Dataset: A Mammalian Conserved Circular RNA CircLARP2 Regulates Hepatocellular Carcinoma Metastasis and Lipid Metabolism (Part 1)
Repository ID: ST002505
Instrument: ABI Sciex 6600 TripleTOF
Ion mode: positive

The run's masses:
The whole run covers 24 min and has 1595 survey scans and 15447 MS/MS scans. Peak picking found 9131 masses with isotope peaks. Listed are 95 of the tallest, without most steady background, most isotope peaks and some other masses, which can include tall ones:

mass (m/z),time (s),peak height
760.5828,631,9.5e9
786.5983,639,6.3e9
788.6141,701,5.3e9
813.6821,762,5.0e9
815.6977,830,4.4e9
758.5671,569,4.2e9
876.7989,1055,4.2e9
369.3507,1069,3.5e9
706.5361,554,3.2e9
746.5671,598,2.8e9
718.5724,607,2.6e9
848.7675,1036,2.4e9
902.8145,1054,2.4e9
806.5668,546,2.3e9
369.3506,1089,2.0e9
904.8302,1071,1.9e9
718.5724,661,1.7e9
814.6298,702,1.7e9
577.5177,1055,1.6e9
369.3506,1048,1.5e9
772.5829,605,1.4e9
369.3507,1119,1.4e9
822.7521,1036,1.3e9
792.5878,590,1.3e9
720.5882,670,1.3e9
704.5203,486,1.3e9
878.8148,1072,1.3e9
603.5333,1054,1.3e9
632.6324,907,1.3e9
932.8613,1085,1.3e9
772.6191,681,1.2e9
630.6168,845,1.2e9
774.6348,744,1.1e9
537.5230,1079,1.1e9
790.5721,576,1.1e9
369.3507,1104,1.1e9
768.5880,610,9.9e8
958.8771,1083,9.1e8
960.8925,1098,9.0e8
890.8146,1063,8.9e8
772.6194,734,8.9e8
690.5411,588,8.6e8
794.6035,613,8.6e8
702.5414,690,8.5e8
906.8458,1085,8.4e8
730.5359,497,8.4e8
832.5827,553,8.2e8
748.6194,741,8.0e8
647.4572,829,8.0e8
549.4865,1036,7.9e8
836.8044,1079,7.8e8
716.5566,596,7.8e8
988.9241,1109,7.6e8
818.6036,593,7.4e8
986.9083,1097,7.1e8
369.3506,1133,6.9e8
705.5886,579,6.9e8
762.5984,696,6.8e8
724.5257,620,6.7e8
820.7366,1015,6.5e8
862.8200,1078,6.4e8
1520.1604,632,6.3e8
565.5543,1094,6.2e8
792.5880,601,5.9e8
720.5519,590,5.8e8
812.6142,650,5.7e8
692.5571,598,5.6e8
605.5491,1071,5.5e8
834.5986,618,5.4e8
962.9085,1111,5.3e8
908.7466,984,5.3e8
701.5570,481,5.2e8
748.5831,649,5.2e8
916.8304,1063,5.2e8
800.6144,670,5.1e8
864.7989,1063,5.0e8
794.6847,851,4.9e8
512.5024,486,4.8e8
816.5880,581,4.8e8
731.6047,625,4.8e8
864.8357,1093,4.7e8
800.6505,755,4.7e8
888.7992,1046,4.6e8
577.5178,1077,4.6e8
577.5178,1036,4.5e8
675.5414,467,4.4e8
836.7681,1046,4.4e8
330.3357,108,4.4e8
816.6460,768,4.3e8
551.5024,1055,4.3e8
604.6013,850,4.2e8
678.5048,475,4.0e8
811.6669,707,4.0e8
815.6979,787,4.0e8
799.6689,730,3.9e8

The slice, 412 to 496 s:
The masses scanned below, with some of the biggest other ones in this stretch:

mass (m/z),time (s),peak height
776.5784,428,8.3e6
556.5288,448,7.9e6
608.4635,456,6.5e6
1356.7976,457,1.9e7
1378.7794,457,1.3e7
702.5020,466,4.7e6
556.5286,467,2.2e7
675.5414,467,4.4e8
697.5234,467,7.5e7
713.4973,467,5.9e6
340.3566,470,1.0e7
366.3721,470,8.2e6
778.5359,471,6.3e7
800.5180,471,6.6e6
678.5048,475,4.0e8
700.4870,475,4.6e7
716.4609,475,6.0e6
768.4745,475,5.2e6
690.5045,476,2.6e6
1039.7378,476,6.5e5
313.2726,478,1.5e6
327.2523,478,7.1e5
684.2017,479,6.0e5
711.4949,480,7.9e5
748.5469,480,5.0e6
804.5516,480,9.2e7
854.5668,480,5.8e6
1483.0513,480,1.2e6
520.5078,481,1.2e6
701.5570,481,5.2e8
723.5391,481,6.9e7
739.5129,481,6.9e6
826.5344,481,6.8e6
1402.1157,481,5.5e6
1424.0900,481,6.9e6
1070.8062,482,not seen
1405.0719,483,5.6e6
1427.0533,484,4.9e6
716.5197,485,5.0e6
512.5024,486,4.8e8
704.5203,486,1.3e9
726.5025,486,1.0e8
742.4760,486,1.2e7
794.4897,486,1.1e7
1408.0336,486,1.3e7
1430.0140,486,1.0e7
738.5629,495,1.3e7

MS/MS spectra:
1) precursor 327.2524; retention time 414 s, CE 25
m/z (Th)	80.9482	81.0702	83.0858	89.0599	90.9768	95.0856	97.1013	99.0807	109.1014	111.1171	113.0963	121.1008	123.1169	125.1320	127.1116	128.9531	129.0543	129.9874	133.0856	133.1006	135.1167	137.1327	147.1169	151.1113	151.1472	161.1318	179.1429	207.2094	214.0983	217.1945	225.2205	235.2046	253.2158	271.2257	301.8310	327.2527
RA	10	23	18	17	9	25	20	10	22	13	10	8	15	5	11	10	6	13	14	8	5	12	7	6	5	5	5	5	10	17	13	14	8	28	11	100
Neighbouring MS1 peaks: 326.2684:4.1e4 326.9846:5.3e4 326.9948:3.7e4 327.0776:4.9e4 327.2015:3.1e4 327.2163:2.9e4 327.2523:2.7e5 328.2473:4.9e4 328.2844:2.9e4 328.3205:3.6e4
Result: Ion formula C19H35O4+; adduct and structure open. Estimated probability 0.98.
Assigned peaks:
  81.0702 C6H9+
  83.0858 C6H11+
  95.0856 C7H11+
  97.1013 C7H13+
  99.0807 C6H11O+
  109.1014 C8H13+
  111.1171 C8H15+
  113.0963 C7H13O+
  121.1008 C9H13+
  123.1169 C9H15+
  125.1320 C9H17+
  127.1116 C8H15O+
  129.0543 C6H9O3+
  133.1006 C10H13+
  135.1167 C10H15+
  137.1327 C10H17+
  147.1169 C11H15+
  151.1113 C10H15O+
  151.1472 C11H19+
  161.1318 C12H17+
  179.1429 C12H19O+
  217.1945 C16H25+
  225.2205 C15H29O+
  253.2158 C16H29O2+ loss of C3H6O2
  327.2527 C19H35O4+ precursor

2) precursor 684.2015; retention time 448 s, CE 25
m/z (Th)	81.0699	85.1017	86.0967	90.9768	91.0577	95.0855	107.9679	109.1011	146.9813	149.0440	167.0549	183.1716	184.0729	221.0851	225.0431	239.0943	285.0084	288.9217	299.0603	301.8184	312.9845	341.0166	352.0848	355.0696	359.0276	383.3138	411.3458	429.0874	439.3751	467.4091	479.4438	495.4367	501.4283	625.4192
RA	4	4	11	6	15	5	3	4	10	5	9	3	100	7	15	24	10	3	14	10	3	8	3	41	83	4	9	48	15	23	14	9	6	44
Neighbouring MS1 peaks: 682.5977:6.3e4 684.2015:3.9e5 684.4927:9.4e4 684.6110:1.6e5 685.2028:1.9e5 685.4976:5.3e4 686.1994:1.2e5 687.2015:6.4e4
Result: Likely siloxane background ion. Estimated probability 0.95.

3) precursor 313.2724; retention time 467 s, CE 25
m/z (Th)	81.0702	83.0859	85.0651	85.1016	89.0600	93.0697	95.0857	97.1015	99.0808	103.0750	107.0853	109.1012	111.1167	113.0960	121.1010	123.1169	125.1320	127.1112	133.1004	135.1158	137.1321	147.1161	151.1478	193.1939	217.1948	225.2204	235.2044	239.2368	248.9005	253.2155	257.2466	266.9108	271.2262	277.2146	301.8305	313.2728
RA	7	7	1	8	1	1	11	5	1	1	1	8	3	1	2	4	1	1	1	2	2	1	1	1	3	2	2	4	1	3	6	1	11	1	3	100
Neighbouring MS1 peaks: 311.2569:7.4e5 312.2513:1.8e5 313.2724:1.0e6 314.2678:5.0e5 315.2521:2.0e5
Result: Ion formula C19H37O3+; adduct and structure open. May be an in-source fragment. Estimated probability 1.00.
Assigned peaks:
  81.0702 C6H9+
  83.0859 C6H11+
  85.0651 C5H9O+
  85.1016 C6H13+
  93.0697 C7H9+
  95.0857 C7H11+
  97.1015 C7H13+
  99.0808 C6H11O+
  103.0750 C5H11O2+
  107.0853 C8H11+
  109.1012 C8H13+
  111.1167 C8H15+
  113.0960 C7H13O+
  121.1010 C9H13+
  123.1169 C9H15+
  125.1320 C9H17+
  127.1112 C8H15O+
  133.1004 C10H13+
  137.1321 C10H17+
  147.1161 C11H15+
  151.1478 C11H19+
  217.1948 C16H25+
  239.2368 C16H31O+ loss of C3H6O2
  253.2155 C16H29O2+ loss of C3H8O
  271.2262 C16H31O3+ loss of C3H6
  313.2728 C19H37O3+ precursor

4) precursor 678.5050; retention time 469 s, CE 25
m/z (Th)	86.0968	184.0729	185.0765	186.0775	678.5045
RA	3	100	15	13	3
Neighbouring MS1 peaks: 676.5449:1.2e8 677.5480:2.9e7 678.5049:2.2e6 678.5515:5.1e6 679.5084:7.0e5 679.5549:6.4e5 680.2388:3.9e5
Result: C36H73NO8P+; most likely C36H72NO8P as [M+H]+. No structure assigned. Estimated probability 0.99. Likely class: Glycerophospholipids.
Assigned peaks:
  184.0729 C5H15NO4P+
  678.5045 C36H73NO8P+ precursor

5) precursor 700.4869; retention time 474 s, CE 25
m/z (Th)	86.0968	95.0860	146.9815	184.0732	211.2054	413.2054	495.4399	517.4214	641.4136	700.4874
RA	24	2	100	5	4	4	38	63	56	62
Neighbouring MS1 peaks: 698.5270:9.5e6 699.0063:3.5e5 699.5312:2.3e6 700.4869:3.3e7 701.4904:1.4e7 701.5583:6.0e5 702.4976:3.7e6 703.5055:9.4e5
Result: Elutes with scan 4, and the two masses fit one molecule, C36H72NO8P, as [M+H]+ there and [M+Na]+ here. [M+Na]+ of PC 28:0, C36H72NO8P; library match, given at the level the spectrum supports. (phosphatidylcholine).
Assigned peaks:
  86.0968 C5H12N+
  146.9815 C2H5NaO4P+
  211.2054 C14H27O+
  413.2054 C19H35NaO6P+
  517.4214 C31H58NaO4+
  641.4136 C33H63NaO8P+ loss of C3H9N
  700.4874 C36H72NNaO8P+ precursor

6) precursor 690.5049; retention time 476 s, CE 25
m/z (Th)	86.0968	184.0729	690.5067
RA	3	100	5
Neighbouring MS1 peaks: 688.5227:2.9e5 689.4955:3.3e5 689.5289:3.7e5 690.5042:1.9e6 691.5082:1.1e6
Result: Level 3: PC 29:1 | C37H72NO8P | [M+H]+.
Assigned peaks:
  184.0729 C5H15NO4P+
  690.5067 C37H73NO8P+ precursor

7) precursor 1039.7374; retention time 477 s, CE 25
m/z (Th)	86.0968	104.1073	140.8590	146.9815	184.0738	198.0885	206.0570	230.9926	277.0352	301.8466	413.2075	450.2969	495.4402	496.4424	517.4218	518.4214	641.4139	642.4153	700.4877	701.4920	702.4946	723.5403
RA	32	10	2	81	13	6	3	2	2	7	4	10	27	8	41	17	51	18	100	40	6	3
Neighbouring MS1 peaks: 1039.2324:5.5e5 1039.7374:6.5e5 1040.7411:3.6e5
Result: Low-mass fragments fit 104.1073 C5H14NO+, 86.0968 C5H12N+. No formula scored well. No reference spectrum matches.

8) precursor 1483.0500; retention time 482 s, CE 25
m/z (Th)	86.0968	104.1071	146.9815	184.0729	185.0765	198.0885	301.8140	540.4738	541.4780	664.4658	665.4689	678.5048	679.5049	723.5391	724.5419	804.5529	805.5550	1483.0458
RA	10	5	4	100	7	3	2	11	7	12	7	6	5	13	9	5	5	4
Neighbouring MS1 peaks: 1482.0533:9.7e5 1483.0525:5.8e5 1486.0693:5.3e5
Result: Low-mass fragments fit 104.1071 C5H14NO+, 86.0968 C5H12N+. No formula scored well. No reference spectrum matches.

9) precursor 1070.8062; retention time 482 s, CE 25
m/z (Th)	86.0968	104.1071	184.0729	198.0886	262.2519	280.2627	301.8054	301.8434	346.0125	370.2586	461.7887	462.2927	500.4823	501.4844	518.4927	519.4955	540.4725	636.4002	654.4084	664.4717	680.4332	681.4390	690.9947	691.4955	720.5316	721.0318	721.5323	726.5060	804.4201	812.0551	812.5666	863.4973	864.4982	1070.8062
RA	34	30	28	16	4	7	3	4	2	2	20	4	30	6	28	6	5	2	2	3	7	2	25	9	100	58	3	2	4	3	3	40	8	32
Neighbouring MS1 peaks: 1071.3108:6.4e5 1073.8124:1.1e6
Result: Low-mass fragments fit 104.1071 C5H14NO+, 86.0968 C5H12N+. Commonly read as 104.1071 (choline), though other structures fit. No formula scored well. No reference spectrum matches.

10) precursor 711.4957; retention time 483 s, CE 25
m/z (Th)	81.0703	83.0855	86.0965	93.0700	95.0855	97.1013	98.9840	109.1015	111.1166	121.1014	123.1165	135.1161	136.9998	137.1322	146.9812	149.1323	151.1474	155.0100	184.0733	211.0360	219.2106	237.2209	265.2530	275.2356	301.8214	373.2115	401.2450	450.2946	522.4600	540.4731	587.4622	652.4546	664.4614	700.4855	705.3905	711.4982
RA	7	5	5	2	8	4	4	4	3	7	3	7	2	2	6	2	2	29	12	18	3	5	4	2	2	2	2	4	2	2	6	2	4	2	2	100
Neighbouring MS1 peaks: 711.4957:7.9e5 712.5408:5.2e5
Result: Low-mass fragments fit 149.1323 C11H17+, 137.1322 C10H17+, 123.1165 C9H15+, 121.1014 C9H13+, 111.1166 C8H15+, 109.1015 C8H13+, 97.1013 C7H13+, 95.0855 C7H11+, 93.0700 C7H9+, 86.0965 C5H12N+, 83.0855 C6H11+, 81.0703 C6H9+. No formula scored well. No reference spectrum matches.

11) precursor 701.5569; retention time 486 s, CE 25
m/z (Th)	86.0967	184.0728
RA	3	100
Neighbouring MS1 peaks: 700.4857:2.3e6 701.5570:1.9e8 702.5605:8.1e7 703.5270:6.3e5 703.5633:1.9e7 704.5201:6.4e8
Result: C39H78N2O6P+; most likely C39H77N2O6P as [M+H]+. No structure assigned. Estimated probability 1.00. Likely class: Sphingolipids.
Assigned peaks:
  184.0728 C5H15NO4P+

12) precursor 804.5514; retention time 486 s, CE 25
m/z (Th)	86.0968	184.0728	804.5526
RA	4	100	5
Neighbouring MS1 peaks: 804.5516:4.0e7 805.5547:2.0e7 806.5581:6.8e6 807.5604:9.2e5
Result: Lipid PC 38:7 (C46H78NO8P, [M+H]+); chains and positions are not fixed. Estimated probability 1.00.
Assigned peaks:
  184.0728 C5H15NO4P+
  804.5526 C46H79NO8P+ precursor

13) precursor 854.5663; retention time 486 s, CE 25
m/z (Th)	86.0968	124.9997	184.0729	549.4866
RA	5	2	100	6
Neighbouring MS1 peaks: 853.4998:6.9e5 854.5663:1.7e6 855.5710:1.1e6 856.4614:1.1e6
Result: [M+H]+ of PC 42:10, C50H80NO8P (rule-based lipid annotation).
Assigned peaks:
  86.0968 C5H12N+
  184.0729 C5H15NO4P+
  549.4866 C35H65O4+

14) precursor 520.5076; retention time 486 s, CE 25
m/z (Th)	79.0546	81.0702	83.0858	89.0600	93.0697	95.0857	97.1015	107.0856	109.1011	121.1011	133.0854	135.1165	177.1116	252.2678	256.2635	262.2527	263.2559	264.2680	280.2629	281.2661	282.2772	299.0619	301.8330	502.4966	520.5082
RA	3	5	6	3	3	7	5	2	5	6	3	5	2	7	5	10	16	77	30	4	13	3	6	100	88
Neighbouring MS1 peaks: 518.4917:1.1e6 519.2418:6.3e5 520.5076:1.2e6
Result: Cer 18:1;O2/16:0, C34H67NO3, [M+H-H2O]+; ceramide by its class-specific fragments.
Assigned peaks:
  81.0702 C6H9+
  83.0858 C6H11+
  95.0857 C7H11+
  97.1015 C7H13+
  109.1011 C8H13+
  121.1011 C9H13+
  135.1165 C10H15+
  252.2678 C17H34N+
  256.2635 C16H34NO+
  262.2527 C18H32N+
  264.2680 C18H34N+
  280.2629 C18H34NO+
  520.5082 C34H66NO2+ precursor

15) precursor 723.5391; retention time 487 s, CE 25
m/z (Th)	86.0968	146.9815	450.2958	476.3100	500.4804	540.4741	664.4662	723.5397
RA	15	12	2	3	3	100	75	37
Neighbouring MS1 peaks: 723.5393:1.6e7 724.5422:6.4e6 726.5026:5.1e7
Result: Elutes with scan 11, and the two masses fit one molecule, C39H77N2O6P, as [M+H]+ there and [M+Na]+ here. Lipid SM 34:2;O2 (C39H77N2O6P, [M+Na]+); chains and positions are not fixed. Estimated probability 0.99.
Assigned peaks:
  86.0968 C5H12N+
  146.9815 C2H5NaO4P+
  540.4741 C34H63NNaO2+
  664.4662 C36H68NNaO6P+ loss of C3H9N
  723.5397 C39H77N2NaO6P+ precursor

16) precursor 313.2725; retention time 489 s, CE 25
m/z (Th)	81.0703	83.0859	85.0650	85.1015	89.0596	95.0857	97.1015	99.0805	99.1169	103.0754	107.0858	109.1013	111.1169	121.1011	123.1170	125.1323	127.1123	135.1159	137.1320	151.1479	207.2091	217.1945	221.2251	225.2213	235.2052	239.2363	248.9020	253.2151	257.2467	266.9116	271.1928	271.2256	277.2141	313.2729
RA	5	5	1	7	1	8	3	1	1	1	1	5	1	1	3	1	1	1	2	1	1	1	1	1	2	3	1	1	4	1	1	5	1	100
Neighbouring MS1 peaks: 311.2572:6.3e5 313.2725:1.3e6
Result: Ion formula C19H37O3+; adduct and structure open. May be an in-source fragment. Estimated probability 1.00.
Assigned peaks:
  81.0703 C6H9+
  83.0859 C6H11+
  85.0650 C5H9O+
  85.1015 C6H13+
  95.0857 C7H11+
  97.1015 C7H13+
  99.0805 C6H11O+
  99.1169 C7H15+
  103.0754 C5H11O2+
  107.0858 C8H11+
  109.1013 C8H13+
  111.1169 C8H15+
  121.1011 C9H13+
  123.1170 C9H15+
  125.1323 C9H17+
  127.1123 C8H15O+
  135.1159 C10H15+
  137.1320 C10H17+
  151.1479 C11H19+
  217.1945 C16H25+
  225.2213 C15H29O+ loss of C4H8O2
  235.2052 C16H27O+
  239.2363 C16H31O+ loss of C3H6O2
  257.2467 C16H33O2+ loss of C3H4O
  313.2729 C19H37O3+ precursor

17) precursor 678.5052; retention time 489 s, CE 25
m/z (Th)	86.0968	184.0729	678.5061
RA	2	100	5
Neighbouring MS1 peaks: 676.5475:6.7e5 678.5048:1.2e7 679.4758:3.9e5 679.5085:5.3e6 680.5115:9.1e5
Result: This mass peaks at the same time as that of scan 5, and together they fit one molecule, C36H72NO8P, as [M+Na]+ there and [M+H]+ here. That would make the ion C36H73NO8P+.
Assigned peaks:
  184.0729 C5H15NO4P+
  678.5061 C36H73NO8P+ precursor

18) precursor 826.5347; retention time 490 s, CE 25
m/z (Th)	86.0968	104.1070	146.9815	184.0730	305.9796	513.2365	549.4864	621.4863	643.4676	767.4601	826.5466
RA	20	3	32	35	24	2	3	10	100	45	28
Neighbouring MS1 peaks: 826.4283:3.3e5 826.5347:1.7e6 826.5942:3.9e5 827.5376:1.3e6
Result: Appears at about the same time as scan 12, and the two masses fit one molecule, C46H78NO8P, as [M+H]+ there and [M+Na]+ here. So this ion is probably C46H78NNaO8P+.
Assigned peaks:
  86.0968 C5H12N+
  146.9815 C2H5NaO4P+
  643.4676 C34H69NaO7P+

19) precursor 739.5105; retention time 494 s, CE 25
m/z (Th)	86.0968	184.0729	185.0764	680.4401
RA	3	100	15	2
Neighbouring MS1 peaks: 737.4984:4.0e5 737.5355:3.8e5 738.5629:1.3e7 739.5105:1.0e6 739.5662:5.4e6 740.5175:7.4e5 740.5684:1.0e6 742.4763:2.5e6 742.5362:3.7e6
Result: Appears at about the same time as scan 15, and together they fit one molecule, C39H77N2O6P, as [M+Na]+ there and [M+K]+ here. That would make the ion C39H77KN2O6P+.

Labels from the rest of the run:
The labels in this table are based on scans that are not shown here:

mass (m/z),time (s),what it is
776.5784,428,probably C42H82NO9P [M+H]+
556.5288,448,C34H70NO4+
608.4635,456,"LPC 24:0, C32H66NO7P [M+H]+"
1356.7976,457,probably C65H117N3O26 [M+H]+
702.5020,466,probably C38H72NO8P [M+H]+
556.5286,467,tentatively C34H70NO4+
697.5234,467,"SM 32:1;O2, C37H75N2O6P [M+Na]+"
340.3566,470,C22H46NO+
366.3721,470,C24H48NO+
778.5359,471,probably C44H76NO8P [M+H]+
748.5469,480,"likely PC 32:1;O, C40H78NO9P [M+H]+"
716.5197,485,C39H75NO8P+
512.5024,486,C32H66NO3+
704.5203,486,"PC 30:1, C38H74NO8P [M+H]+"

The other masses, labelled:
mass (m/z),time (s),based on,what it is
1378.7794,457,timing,probably [M+Na]+ of the molecule that gives 1356.7976 (C65H117N3O26)
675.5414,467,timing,probably [M+H]+ of the molecule that gives 697.5234 (SM 32:1;O2)
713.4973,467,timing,probably [M+K]+ of the molecule that gives 697.5234 (SM 32:1;O2)
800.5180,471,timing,probably [M+Na]+ of the molecule that gives 778.5359 (C44H76NO8P)
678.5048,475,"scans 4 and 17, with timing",probably [M+H]+ of the molecule that gives 700.4870 (putatively PC 28:0)
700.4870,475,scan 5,"putatively PC 28:0, C36H72NO8P [M+Na]+"
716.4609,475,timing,probably [M+K]+ of the molecule that gives 700.4870 (putatively PC 28:0)
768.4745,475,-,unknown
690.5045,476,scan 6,"PC 29:1, C37H72NO8P [M+H]+"
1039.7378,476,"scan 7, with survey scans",probably an isotope peak of 1039.2373
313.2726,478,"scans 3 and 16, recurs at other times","C19H37O3+ (perhaps background, or a peak's tail)"
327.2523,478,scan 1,C19H35O4+
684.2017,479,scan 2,probably a siloxane background ion
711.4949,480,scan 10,unknown
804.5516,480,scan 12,"PC 38:7, C46H78NO8P [M+H]+"
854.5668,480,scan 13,"PC 42:10, C50H80NO8P [M+H]+"
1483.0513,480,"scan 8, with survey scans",probably an isotope peak of 1482.0497
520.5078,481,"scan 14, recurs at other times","Cer 18:1;O2/16:0, C34H67NO3 [M+H-H2O]+ (perhaps background, or a peak's tail)"
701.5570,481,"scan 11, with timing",probably [M+H]+ of the molecule that gives 723.5391 (SM 34:2;O2)
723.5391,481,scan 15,"SM 34:2;O2, C39H77N2O6P [M+Na]+"
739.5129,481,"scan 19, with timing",probably [M+K]+ of the molecule that gives 723.5391 (SM 34:2;O2)
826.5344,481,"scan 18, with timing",probably [M+Na]+ of the molecule that gives 804.5516 (PC 38:7)
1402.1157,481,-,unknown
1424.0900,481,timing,probably [2M+Na]+ of the molecule that gives 723.5391 (SM 34:2;O2)
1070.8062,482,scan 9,unknown
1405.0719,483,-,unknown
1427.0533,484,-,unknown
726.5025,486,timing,probably [M+Na]+ of the molecule that gives 704.5203 (PC 30:1)
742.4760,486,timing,probably [M+K]+ of the molecule that gives 704.5203 (PC 30:1)
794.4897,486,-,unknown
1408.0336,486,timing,probably [2M+H]+ of the molecule that gives 704.5203 (PC 30:1)
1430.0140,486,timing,probably [2M+Na]+ of the molecule that gives 704.5203 (PC 30:1)
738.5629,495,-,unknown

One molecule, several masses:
- At 457 s, 2 masses probably come from one molecule, C65H117N3O26: 1356.7976 [M+H]+ and 1378.7794 [M+Na]+.
- At 467 s, 3 masses probably come from one molecule, SM 32:1;O2 (C37H75N2O6P): 697.5234 [M+Na]+, 675.5414 [M+H]+ and 713.4973 [M+K]+.
- At 471 s, 2 masses probably come from one molecule, C44H76NO8P: 778.5359 [M+H]+ and 800.5180 [M+Na]+.
- At 475 s, 3 masses probably come from one molecule, putatively PC 28:0 (C36H72NO8P): 700.4870 [M+Na]+, 678.5048 [M+H]+ and 716.4609 [M+K]+.
- At 480 s, 2 masses probably come from one molecule, PC 38:7 (C46H78NO8P): 804.5516 [M+H]+ and 826.5344 [M+Na]+.
- At 481 s, 4 masses probably come from one molecule, SM 34:2;O2 (C39H77N2O6P): 723.5391 [M+Na]+, 701.5570 [M+H]+, 739.5129 [M+K]+ and 1424.0900 [2M+Na]+.
- At 486 s, 5 masses probably come from one molecule, PC 30:1 (C38H74NO8P): 704.5203 [M+H]+, 726.5025 [M+Na]+, 742.4760 [M+K]+, 1408.0336 [2M+H]+ and 1430.0140 [2M+Na]+.